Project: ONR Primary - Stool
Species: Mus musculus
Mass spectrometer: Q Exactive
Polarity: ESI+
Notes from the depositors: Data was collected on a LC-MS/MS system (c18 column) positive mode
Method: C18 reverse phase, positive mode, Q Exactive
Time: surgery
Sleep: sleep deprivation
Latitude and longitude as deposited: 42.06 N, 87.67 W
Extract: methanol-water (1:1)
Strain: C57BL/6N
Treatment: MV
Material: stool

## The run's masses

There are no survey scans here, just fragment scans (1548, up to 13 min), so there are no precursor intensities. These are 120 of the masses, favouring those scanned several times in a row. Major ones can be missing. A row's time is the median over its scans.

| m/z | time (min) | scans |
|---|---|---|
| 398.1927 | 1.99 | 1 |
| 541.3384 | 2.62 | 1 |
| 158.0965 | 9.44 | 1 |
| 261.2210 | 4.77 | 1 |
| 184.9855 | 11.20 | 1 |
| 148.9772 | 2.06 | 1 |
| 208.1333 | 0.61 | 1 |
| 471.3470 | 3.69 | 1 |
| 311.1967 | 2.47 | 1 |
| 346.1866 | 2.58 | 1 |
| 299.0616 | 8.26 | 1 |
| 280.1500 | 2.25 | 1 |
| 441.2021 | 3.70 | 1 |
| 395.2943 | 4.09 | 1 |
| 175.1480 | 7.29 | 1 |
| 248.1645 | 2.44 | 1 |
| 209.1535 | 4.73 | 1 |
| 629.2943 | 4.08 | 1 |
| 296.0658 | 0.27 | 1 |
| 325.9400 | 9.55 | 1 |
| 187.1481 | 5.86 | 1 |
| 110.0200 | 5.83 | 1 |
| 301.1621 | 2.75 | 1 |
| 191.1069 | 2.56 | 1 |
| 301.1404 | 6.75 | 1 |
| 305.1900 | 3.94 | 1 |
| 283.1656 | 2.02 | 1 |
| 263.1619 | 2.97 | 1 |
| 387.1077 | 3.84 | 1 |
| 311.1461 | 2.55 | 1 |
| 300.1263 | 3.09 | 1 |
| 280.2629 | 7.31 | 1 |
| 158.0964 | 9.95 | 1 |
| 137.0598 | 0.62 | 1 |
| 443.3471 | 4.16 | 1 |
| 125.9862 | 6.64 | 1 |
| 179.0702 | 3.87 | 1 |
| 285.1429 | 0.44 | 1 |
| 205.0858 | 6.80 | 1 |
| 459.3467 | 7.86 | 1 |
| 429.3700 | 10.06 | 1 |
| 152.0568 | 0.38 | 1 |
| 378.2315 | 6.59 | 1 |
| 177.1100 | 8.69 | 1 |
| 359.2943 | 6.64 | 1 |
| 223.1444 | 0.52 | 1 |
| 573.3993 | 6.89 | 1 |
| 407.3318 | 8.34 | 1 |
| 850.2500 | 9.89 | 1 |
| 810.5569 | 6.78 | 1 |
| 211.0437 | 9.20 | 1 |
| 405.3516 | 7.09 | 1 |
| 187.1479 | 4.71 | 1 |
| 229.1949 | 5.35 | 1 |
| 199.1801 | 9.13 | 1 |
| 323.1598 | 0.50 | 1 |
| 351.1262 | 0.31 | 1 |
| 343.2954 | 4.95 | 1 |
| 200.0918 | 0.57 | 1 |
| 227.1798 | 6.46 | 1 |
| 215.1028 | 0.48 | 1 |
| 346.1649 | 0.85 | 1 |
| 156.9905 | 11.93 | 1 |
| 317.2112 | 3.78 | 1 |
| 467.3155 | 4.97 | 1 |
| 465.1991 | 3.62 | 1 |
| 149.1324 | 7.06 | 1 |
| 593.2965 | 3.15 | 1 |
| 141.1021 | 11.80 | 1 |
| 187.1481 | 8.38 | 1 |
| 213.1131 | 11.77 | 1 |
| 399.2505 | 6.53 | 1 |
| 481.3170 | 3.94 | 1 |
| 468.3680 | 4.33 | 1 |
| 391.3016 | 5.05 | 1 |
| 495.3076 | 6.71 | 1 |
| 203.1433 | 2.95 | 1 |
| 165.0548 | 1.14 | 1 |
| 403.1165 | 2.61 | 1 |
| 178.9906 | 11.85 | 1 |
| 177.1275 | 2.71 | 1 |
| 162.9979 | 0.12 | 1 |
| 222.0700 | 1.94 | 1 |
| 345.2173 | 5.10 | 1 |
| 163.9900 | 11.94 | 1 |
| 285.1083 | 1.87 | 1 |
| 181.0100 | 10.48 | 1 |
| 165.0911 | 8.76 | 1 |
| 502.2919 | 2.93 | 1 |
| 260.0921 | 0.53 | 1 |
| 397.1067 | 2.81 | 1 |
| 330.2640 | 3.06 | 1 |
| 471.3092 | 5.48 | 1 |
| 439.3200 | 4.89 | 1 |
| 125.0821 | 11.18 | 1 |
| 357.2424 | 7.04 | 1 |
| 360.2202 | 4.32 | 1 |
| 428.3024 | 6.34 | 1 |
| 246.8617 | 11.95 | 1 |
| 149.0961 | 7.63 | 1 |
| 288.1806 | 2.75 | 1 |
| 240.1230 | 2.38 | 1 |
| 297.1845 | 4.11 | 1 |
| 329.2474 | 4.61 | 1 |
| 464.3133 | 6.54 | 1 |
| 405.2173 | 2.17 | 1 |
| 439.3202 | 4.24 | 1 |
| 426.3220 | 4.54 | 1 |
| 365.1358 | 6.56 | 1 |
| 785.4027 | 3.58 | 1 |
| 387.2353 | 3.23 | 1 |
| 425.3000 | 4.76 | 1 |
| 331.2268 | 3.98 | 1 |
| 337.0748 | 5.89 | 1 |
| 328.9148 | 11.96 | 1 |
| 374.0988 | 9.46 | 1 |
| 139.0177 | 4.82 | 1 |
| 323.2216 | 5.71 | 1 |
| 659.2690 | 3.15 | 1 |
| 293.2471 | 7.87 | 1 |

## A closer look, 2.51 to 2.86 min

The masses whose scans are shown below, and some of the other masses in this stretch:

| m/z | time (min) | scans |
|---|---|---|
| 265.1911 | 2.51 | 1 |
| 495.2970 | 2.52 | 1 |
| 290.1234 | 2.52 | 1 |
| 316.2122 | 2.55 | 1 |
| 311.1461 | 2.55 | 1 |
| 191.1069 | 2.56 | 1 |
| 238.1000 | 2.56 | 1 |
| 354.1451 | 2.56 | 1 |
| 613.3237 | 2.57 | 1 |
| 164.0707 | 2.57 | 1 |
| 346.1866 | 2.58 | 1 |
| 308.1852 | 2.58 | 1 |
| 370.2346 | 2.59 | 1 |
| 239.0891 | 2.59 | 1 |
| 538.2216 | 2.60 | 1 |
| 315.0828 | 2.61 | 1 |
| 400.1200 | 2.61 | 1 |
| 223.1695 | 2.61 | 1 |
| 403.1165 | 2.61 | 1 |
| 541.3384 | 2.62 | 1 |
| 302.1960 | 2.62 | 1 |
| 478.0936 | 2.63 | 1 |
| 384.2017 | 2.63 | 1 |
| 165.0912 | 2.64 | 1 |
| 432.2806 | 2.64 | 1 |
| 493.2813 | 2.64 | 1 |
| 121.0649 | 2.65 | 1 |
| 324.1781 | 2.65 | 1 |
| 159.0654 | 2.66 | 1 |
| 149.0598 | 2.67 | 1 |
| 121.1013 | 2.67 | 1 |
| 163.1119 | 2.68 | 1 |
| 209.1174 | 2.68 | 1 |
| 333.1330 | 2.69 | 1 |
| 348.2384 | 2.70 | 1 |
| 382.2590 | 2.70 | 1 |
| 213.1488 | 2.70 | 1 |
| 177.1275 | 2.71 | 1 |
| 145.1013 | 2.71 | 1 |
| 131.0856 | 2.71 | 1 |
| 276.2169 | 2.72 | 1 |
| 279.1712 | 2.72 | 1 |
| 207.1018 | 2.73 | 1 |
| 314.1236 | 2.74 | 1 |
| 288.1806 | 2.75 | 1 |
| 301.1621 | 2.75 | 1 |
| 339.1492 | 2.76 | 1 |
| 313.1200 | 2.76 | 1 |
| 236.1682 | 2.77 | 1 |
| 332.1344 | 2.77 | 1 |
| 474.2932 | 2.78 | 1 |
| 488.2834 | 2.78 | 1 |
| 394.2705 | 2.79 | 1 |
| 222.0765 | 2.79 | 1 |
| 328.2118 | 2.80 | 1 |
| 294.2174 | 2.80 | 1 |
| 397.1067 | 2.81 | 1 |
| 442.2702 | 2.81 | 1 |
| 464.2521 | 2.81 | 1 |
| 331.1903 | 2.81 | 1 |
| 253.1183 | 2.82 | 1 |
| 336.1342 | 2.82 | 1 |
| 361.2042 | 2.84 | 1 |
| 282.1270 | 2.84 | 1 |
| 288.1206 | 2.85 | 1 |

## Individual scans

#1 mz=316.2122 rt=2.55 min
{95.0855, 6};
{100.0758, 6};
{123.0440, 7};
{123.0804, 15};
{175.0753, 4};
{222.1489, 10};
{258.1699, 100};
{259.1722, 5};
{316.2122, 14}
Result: Ion formula probably C16H30NO5+.
Annotated peaks: m/z 316.2122 C16H30NO5+ precursor; m/z 258.1699 C13H24NO4+ (C3H6O lost); m/z 222.1489 C13H20NO2+; m/z 123.0804 C8H11O+; m/z 123.0440 C7H7O2+; m/z 100.0758 C5H10NO+; m/z 95.0855 C7H11+

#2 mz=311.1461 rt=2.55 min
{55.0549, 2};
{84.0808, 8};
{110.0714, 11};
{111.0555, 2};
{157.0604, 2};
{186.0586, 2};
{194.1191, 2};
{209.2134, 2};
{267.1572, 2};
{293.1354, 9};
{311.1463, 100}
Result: Ion formula probably C12H19N6O4+.
Annotated peaks: m/z 311.1463 C12H19N6O4+ precursor; m/z 293.1354 C12H17N6O3+ (H2O lost); m/z 267.1572 C11H19N6O2+ (CO2 lost); m/z 157.0604 C6H9N2O3+; m/z 111.0555 C5H7N2O+; m/z 110.0714 C5H8N3+; m/z 84.0808 C5H10N+; m/z 55.0549 C4H7+
Chance of each structure for C12H18N6O4 [M+H]+: CC(=O)NCC(=O)NCC(=O)NC(Cc1cnc[nH]1)C(N)=O (in silico): 13%; not listed: 87%

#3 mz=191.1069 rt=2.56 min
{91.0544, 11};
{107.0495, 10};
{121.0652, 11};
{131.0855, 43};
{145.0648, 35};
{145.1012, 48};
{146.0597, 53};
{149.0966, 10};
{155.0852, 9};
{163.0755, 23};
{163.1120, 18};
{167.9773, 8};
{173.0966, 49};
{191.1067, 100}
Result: Ion formula C12H15O2+; adduct and structure open.
Annotated peaks: m/z 191.1067 C12H15O2+ precursor; m/z 173.0966 C12H13O+ (H2O lost); m/z 163.1120 C11H15O+ (CO lost); m/z 163.0755 C10H11O2+ (C2H4 lost); m/z 155.0852 C12H11+ (2 H2O lost); m/z 149.0966 C10H13O+ (C2H2O lost); m/z 145.1012 C11H13+ (CH2O2 lost); m/z 145.0648 C10H9O+ (C2H6O lost); m/z 131.0855 C10H11+ (C2H4O2 lost); m/z 121.0652 C8H9O+ (C4H6O lost); m/z 107.0495 C7H7O+ (C5H8O lost); m/z 91.0544 C7H7+

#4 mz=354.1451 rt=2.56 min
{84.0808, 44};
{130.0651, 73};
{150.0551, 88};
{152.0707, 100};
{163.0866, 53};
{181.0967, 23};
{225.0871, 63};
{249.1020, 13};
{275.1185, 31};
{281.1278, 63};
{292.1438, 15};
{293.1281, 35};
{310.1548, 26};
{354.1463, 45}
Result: Likely formula C19H19N3O4 ([M+H]+, ion C19H20N3O4+).
Annotated peaks: m/z 354.1463 C19H20N3O4+ precursor; m/z 310.1548 C18H20N3O2+ (CO2 lost); m/z 293.1281 C18H17N2O2+ (CH3NO2 lost); m/z 292.1438 C18H18N3O+ (CH2O3 lost); m/z 281.1278 C17H17N2O2+ (C2H3NO2 lost); m/z 275.1185 C18H15N2O+ (CH5NO3 lost); m/z 249.1020 C16H13N2O+; m/z 225.0871 C10H13N2O4+; m/z 181.0967 C9H13N2O2+; m/z 163.0866 C9H11N2O+; m/z 152.0707 C8H10NO2+; m/z 150.0551 C8H8NO2+; m/z 130.0651 C9H8N+; m/z 84.0808 C5H10N+
Chance of each structure for C19H19N3O4 [M+H]+: Cc1ncc(CO)c(C2NC(C(=O)O)Cc3c2[nH]c2ccccc32)c1O: 46%; Cc1ncc(CO)c(C=NC(Cc2c[nH]c3ccccc23)C(=O)O)c1O: 9%; O=C(O)C1=CC(=CC=NC(Cc2c[nH]c3ccccc23)C(=O)O)CCN1: 3%; not listed: 42%

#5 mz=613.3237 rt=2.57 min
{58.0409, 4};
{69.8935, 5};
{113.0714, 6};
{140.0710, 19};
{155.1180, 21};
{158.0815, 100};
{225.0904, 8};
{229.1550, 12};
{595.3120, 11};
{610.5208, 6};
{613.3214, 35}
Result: Precursor loses H2O to 595.3120. Tentative formulas, best first: C38H43F2N2O3+ 0.86; C32H45N4O8+ 0.11. The first would be C38H42F2N2O3 as [M+H]+. Assuming C38H43F2N2O3+: assigned ions: 595.3120 C38H41F2N2O2+, 229.1550 C11H21N2O3+, 225.0904 C15H13O2+, 158.0815 C7H12NO3+, 155.1180 C8H15N2O+, 113.0714 C5H9N2O+.

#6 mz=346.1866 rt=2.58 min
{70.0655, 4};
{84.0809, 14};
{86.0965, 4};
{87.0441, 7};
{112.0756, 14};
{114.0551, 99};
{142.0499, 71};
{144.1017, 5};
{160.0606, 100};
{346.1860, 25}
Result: Small ions: 160.0606 C6H10NO4+, 142.0499 C6H8NO3+, 114.0551 C5H8NO2+, 112.0756 C6H10NO+, 87.0441 C4H7O2+, 84.0809 C5H10N+.

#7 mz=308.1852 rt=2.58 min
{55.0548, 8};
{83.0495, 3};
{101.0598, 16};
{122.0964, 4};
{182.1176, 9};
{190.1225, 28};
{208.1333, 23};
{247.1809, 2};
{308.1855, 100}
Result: Ion formula probably C17H26NO4+.
Annotated peaks: m/z 308.1855 C17H26NO4+ precursor; m/z 208.1333 C12H18NO2+; m/z 190.1225 C12H16NO+; m/z 182.1176 C10H16NO2+; m/z 122.0964 C8H12N+; m/z 101.0598 C5H9O2+; m/z 83.0495 C5H7O+; m/z 55.0548 C4H7+

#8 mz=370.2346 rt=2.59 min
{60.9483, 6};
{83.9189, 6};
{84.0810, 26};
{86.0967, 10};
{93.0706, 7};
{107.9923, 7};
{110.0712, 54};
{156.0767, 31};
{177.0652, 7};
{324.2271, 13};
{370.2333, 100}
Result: Ion formula probably C18H32N3O5+.
Annotated peaks: m/z 370.2333 C18H32N3O5+ precursor; m/z 324.2271 C17H30N3O3+ (CH2O2 lost); m/z 177.0652 C9H9N2O2+; m/z 156.0767 C6H10N3O2+; m/z 110.0712 C5H8N3+; m/z 107.9923 CH2NO5+; m/z 93.0706 C7H9+; m/z 86.0967 C5H12N+; m/z 84.0810 C5H10N+

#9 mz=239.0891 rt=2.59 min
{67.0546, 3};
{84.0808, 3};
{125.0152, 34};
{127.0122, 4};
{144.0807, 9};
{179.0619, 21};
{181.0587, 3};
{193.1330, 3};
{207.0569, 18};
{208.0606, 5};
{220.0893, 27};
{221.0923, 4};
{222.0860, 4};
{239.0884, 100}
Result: Ion formula probably C10H16NaO5+. Another ion of the same compound would help confirm this.

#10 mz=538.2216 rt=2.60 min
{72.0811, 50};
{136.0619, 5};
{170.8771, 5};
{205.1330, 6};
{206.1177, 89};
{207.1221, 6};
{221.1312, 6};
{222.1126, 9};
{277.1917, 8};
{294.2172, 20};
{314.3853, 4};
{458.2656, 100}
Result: Likely formula C25H35N3O8S ([M+H]+, ion C25H36N3O8S+).
Annotated peaks: m/z 458.2656 C25H36N3O5+ (SO3 lost); m/z 294.2172 C16H28N3O2+; m/z 277.1917 C16H25N2O2+; m/z 222.1126 C12H16NO3+; m/z 221.1312 C9H21N2O2S+; m/z 206.1177 C12H16NO2+; m/z 205.1330 C12H17N2O+; m/z 72.0811 C4H10N+

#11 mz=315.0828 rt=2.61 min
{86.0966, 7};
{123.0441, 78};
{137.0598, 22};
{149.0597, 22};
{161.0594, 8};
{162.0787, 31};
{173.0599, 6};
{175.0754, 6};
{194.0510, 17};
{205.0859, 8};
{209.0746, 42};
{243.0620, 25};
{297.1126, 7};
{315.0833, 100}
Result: Small ions: 123.0441 C7H7O2+, 86.0966 C5H12N+. Tentative formulas, best first: C13H19N2O3S2+ 0.17.

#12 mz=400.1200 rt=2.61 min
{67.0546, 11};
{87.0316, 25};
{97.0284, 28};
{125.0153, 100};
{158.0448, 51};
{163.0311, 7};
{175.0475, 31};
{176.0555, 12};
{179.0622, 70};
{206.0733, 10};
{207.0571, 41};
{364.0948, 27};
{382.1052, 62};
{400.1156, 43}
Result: Ion formula probably C15H23NNaO10+. Another ion of the same compound would help confirm this.

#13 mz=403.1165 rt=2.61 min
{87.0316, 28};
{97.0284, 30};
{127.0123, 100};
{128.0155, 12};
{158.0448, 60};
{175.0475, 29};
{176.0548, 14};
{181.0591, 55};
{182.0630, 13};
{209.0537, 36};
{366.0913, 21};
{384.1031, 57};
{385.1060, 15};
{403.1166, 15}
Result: Small ions: 97.0284 C5H5O2+.

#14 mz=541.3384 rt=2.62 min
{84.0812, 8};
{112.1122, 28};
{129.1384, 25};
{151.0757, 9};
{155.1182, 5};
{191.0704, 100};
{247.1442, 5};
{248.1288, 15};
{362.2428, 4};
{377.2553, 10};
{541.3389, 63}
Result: Likely formula C30H44N4O5 ([M+H]+, ion C30H45N4O5+).
Annotated peaks: m/z 541.3389 C30H45N4O5+ precursor; m/z 377.2553 C20H33N4O3+; m/z 362.2428 C20H32N3O3+; m/z 248.1288 C14H18NO3+; m/z 247.1442 C14H19N2O2+; m/z 191.0704 C11H11O3+; m/z 155.1182 C8H15N2O+; m/z 151.0757 C9H11O2+; m/z 129.1384 C7H17N2+; m/z 112.1122 C7H14N+; m/z 84.0812 C5H10N+

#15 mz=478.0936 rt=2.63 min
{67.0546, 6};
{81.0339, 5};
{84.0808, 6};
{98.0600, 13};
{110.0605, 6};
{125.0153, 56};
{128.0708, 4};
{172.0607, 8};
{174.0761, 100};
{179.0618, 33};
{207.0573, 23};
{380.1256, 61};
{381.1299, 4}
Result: Small ions: 110.0605 C6H8NO+, 98.0600 C5H8NO+, 84.0808 C5H10N+, 67.0546 C5H7+.

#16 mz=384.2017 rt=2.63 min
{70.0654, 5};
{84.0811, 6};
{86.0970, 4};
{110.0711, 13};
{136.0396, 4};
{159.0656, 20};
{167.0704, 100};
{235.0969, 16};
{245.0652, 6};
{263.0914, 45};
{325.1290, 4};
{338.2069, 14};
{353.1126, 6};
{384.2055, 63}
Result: Tentative formulas, best first: C19H30NO7+ 0.60. Assuming C19H30NO7+: fragments: 325.1290 C16H21O7+, 245.0652 C10H13O7+, 235.0969 C13H15O4+, 167.0704 C9H11O3+, 159.0656 C7H11O4+.

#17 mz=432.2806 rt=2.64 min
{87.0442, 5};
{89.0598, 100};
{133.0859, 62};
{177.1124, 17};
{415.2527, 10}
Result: [M+NH4]+ of C18H38O10, probably Nonaethylene glycol, OCCOCCOCCOCCOCCOCCOCCOCCOCCO. Class: Organooxygen compounds.
Annotated peaks: m/z 415.2527 C18H39O10+ (NH3 lost); m/z 177.1124 C8H17O4+ (*CCOCCOCCOCCO); m/z 133.0859 C6H13O3+ (*CCOCCOCCO); m/z 89.0598 C4H9O2+ (*CCOCCO); m/z 87.0442 C4H7O2+
Chance of each structure for C18H38O10 [M+NH4]+: Nonaethylene glycol, OCCOCCOCCOCCOCCOCCOCCOCCOCCO: 88%; not listed: 12%

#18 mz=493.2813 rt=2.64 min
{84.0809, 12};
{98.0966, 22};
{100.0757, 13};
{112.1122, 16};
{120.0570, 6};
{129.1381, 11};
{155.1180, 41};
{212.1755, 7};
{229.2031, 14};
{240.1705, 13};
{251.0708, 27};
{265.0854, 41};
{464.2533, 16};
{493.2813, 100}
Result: Tentatively O=C1C2c3cc(ccc3OC2c2ccc(O)cc2)C2CC(O)=NCCCN1CCCCNCCCN2 or a related isomer (C28H36N4O4, [M+H]+).
Annotated peaks: m/z 493.2813 C28H37N4O4+ precursor; m/z 464.2533 C27H34N3O4+ (CH3N lost); m/z 265.0854 C17H13O3+; m/z 251.0708 C16H11O3+; m/z 240.1705 C12H22N3O2+; m/z 229.2031 C11H25N4O+; m/z 212.1755 C11H22N3O+; m/z 155.1180 C8H15N2O+; m/z 129.1381 C7H17N2+; m/z 120.0570 C8H8O+•; m/z 112.1122 C7H14N+; m/z 100.0757 C5H10NO+; m/z 98.0966 C6H12N+; m/z 84.0809 C5H10N+
Chance of each structure for C28H36N4O4 [M+H]+: O=C1C2c3cc(ccc3OC2c2ccc(O)cc2)C2CC(O)=NCCCN1CCCCNCCCN2: 35%; O=C1CC2NCCCNCCCCN(CCCN1)C(=O)C=Cc1ccc(O)c(c1)Oc1ccc2cc1: 12%; O=C1CC2NCCCNCCCCN(CCCN1)C(=O)C1c3c(cccc32)OC1c1ccc(O)cc1: 11%; O=C1CC2NCCCCNCCCN(CCCN1)C(=O)C1c3cc2ccc3OC1c1ccc(O)cc1: 6%; not listed: 36%

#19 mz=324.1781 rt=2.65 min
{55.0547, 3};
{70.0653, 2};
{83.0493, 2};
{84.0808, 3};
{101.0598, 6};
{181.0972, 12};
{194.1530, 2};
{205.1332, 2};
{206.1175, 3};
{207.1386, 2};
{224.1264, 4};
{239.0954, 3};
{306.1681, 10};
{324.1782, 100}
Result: Ion formula probably C15H27NNaO5+. This scan alone may not settle the call.
Annotated peaks: m/z 324.1782 C15H27NNaO5+ precursor; m/z 306.1681 C15H25NNaO4+ (H2O lost); m/z 224.1264 C10H19NNaO3+; m/z 207.1386 C13H19O2+; m/z 206.1175 C12H16NO2+; m/z 194.1530 C12H20NO+; m/z 101.0598 C5H9O2+; m/z 84.0808 C5H10N+; m/z 83.0493 C5H7O+; m/z 70.0653 C4H8N+; m/z 55.0547 C4H7+

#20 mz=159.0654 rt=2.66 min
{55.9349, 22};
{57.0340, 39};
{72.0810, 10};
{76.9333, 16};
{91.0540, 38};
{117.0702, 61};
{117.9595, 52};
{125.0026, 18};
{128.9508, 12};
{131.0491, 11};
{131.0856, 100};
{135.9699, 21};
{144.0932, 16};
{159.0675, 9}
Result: Ion formula probably C7H11O4+. This scan alone may not settle the call.

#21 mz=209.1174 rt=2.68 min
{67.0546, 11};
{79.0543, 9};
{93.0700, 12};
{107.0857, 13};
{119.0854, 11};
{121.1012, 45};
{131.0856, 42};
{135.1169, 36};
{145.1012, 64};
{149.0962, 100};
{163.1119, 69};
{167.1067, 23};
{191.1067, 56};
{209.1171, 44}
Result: Tentatively 12-hydroxyjasmonic acid, O=C(O)CC1CCC(=O)C1CC=CCCO or a related isomer (C12H18O4, [M+H-H2O]+).
Annotated peaks: m/z 209.1171 C12H17O3+ precursor; m/z 191.1067 C12H15O2+ (H2O lost); m/z 167.1067 C10H15O2+ (C2H2O lost); m/z 163.1119 C11H15O+ (CH2O2 lost); m/z 149.0962 C10H13O+ (C2H4O2 lost); m/z 145.1012 C11H13+ (CH2O2 + H2O lost); m/z 135.1169 C10H15+ (C2H2O3 lost); m/z 131.0856 C10H11+ (C2H6O3 lost); m/z 121.1012 C9H13+ (C3H4O3 lost); m/z 119.0854 C9H11+ (C3H6O3 lost); m/z 107.0857 C8H11+; m/z 93.0700 C7H9+; m/z 79.0543 C6H7+; m/z 67.0546 C5H7+
Chance of each structure for C12H18O4 [M+H-H2O]+: 12-hydroxyjasmonic acid, O=C(O)CC1CCC(=O)C1CC=CCCO: 22%; 4'-hydroxyjasmonic acid, CC(O)C=CCC1C(=O)CCC1CC(=O)O: 6%; not listed: 72%

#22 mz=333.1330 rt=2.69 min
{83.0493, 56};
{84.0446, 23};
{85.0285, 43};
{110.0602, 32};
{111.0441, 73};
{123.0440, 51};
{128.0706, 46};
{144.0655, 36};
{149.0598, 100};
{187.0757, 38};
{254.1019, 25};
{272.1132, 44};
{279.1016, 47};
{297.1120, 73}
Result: Ion formula probably C18H21O6+.
Annotated peaks: m/z 297.1120 C18H17O4+ (2 H2O lost); m/z 279.1016 C18H15O3+ (3 H2O lost); m/z 187.0757 C12H11O2+; m/z 149.0598 C9H9O2+; m/z 123.0440 C7H7O2+; m/z 111.0441 C6H7O2+; m/z 85.0285 C4H5O2+; m/z 83.0493 C5H7O+

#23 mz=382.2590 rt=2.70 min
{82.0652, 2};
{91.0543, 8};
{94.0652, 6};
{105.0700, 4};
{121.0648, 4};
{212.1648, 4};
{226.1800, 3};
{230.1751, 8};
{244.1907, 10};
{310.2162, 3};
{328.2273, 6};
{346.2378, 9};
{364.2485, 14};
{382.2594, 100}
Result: Likely formula C21H35NO5 ([M+H]+, ion C21H36NO5+).
Annotated peaks: m/z 382.2594 C21H36NO5+ precursor; m/z 364.2485 C21H34NO4+ (H2O lost); m/z 346.2378 C21H32NO3+ (2 H2O lost); m/z 328.2273 C21H30NO2+ (3 H2O lost); m/z 310.2162 C21H28NO+; m/z 244.1907 C13H26NO3+; m/z 230.1751 C12H24NO3+; m/z 226.1800 C13H24NO2+; m/z 212.1648 C12H22NO2+; m/z 121.0648 C8H9O+; m/z 105.0700 C8H9+; m/z 94.0652 C6H8N+; m/z 91.0543 C7H7+; m/z 82.0652 C5H8N+

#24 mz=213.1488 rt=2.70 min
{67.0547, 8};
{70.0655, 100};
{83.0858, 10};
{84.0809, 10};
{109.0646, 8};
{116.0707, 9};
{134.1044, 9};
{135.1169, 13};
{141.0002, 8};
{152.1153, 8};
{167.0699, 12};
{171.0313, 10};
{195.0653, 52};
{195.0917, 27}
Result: Small ions: 135.1169 C10H15+, 83.0858 C6H11+, 67.0547 C5H7+.

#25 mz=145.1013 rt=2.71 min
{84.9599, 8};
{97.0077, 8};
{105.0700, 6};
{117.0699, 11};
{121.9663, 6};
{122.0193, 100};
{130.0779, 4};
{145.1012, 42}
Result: Ion formula C11H13+; adduct and structure open. May be an in-source fragment. Much of the strong signal is not assigned to this ion.

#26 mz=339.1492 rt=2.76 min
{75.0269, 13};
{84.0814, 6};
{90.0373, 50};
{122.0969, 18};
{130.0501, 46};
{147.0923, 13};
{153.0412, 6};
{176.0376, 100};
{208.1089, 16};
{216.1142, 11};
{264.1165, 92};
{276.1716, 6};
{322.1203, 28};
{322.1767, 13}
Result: Precursor loses C2H5NO2 to 264.1165. Small ions: 147.0923 C9H11N2+, 130.0501 C5H8NO3+, 122.0969 C8H12N+, 84.0814 C5H10N+. Tentative formulas, best first: C15H23N4O3S+ 0.33.

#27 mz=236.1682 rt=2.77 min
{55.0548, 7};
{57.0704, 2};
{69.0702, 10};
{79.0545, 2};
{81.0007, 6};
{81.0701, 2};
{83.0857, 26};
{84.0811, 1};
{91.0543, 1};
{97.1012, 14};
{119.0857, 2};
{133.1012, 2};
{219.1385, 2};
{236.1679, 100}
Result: Ion formula C11H26NO2S+; adduct and structure open.
Annotated peaks: m/z 236.1679 C11H26NO2S+ precursor; m/z 119.0857 C9H11+; m/z 97.1012 C7H13+; m/z 91.0543 C7H7+; m/z 84.0811 C5H10N+; m/z 83.0857 C6H11+; m/z 81.0701 C6H9+; m/z 81.0007 CH5O2S+; m/z 79.0545 C6H7+; m/z 69.0702 C5H9+; m/z 57.0704 C4H9+; m/z 55.0548 C4H7+

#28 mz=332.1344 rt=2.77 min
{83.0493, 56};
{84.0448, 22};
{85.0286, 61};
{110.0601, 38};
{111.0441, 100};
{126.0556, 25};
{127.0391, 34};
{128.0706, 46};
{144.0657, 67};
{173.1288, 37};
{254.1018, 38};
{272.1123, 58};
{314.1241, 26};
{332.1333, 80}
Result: Ion formula C14H22NO8+; adduct and structure open.
Annotated peaks: m/z 332.1333 C14H22NO8+ precursor; m/z 314.1241 C14H20NO7+ (H2O lost); m/z 272.1123 C12H18NO6+ (C2H4O2 lost); m/z 254.1018 C12H16NO5+ (C2H6O3 lost); m/z 144.0657 C6H10NO3+; m/z 128.0706 C6H10NO2+; m/z 127.0391 C6H7O3+; m/z 126.0556 C6H8NO2+; m/z 111.0441 C6H7O2+; m/z 110.0601 C6H8NO+; m/z 85.0286 C4H5O2+; m/z 84.0448 C4H6NO+; m/z 83.0493 C5H7O+

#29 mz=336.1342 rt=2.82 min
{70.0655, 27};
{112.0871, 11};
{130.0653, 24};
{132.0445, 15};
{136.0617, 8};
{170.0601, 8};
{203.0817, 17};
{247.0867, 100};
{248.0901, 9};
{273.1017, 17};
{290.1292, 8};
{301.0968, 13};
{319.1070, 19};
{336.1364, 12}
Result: Likely formula C19H17N3O3 ([M+H]+, ion C19H18N3O3+).
Annotated peaks: m/z 336.1364 C19H18N3O3+ precursor; m/z 319.1070 C19H15N2O3+ (NH3 lost); m/z 301.0968 C19H13N2O2+ (H2O + NH3 lost); m/z 290.1292 C18H16N3O+ (CH2O2 lost); m/z 273.1017 C18H13N2O+ (CH5NO2 lost); m/z 247.0867 C16H11N2O+ (C3H7NO2 lost); m/z 203.0817 C11H11N2O2+; m/z 170.0601 C11H8NO+; m/z 132.0445 C8H6NO+; m/z 130.0653 C9H8N+; m/z 112.0871 C5H10N3+; m/z 70.0655 C4H8N+

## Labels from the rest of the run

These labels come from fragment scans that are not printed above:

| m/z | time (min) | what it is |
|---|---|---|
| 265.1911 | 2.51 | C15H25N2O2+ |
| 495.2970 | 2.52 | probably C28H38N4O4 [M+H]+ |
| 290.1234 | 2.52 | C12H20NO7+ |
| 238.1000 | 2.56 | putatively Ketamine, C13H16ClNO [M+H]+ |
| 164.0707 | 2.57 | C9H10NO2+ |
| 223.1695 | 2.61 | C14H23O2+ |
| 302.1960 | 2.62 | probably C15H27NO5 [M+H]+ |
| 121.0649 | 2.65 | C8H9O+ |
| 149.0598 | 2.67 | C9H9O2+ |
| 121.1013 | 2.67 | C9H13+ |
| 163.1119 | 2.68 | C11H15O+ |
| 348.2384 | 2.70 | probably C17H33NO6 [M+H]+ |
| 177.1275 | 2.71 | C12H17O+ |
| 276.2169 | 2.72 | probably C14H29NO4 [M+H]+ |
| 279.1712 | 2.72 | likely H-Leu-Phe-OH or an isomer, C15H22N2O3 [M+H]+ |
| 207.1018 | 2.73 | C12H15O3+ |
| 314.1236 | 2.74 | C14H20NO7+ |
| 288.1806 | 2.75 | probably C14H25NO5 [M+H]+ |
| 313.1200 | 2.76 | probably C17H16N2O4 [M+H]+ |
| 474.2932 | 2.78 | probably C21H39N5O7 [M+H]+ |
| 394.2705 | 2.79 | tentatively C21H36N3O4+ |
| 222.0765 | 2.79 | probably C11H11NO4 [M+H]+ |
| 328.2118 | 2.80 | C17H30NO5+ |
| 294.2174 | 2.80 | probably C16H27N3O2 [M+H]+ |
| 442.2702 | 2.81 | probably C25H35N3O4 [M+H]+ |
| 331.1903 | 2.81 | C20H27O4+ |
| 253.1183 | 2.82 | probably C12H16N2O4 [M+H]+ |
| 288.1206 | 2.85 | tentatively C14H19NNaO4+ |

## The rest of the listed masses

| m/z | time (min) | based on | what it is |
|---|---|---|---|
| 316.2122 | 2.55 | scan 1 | tentatively C16H30NO5+ |
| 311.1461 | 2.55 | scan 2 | tentatively C12H19N6O4+ |
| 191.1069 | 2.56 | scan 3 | C12H15O2+ |
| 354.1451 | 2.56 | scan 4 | probably C19H19N3O4 [M+H]+ |
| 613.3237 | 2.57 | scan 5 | unlabelled |
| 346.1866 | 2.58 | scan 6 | unlabelled |
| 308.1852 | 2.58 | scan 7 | tentatively C17H26NO4+ |
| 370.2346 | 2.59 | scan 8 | tentatively C18H32N3O5+ |
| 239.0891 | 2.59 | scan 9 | tentatively C10H16NaO5+ |
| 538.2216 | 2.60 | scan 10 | probably C25H35N3O8S [M+H]+ |
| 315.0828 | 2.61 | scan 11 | unlabelled |
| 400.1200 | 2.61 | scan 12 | tentatively C15H23NNaO10+ |
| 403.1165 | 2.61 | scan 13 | unlabelled |
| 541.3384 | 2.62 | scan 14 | probably C30H44N4O5 [M+H]+ |
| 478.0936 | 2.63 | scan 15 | unlabelled |
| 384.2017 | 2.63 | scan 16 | unlabelled |
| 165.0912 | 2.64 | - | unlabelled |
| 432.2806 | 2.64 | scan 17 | likely Nonaethylene glycol, C18H38O10 [M+NH4]+, usually a lab contaminant |
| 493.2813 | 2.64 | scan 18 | tentatively O=C1C2c3cc(ccc3OC2c2ccc(O)cc2)C2CC(O)=NCCCN1CCCCNCCCN2 or an isomer, C28H36N4O4 [M+H]+ |
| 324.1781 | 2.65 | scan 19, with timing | probably [M+Na]+ of the molecule that gives 302.1960 (C15H27NO5) |
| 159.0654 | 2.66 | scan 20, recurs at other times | tentatively C7H11O4+ (perhaps background, or a peak's tail) |
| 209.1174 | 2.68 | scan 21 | tentatively 12-hydroxyjasmonic acid or an isomer, C12H18O4 [M+H-H2O]+ |
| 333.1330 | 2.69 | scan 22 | tentatively C18H21O6+ |
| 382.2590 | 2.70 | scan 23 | probably C21H35NO5 [M+H]+ |
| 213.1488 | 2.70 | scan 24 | unlabelled |
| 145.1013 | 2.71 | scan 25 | probably C11H13+ (the spectrum may be mixed) |
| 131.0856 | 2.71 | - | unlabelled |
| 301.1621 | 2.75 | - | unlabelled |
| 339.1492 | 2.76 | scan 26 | unlabelled |
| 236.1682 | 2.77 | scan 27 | C11H26NO2S+ |
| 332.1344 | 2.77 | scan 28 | C14H22NO8+ |
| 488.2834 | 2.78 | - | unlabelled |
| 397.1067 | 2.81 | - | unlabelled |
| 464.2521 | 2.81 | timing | probably [M+Na]+ of the molecule that gives 442.2702 (C25H35N3O4) |
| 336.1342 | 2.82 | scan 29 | probably C19H17N3O3 [M+H]+ |
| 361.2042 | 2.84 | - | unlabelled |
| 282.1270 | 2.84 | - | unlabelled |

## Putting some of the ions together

- At 2.62 min, 2 masses probably come from one molecule, C15H27NO5: 302.1960 [M+H]+ and 324.1781 [M+Na]+.
- At 2.81 min, 2 masses probably come from one molecule, C25H35N3O4: 442.2702 [M+H]+ and 464.2521 [M+Na]+.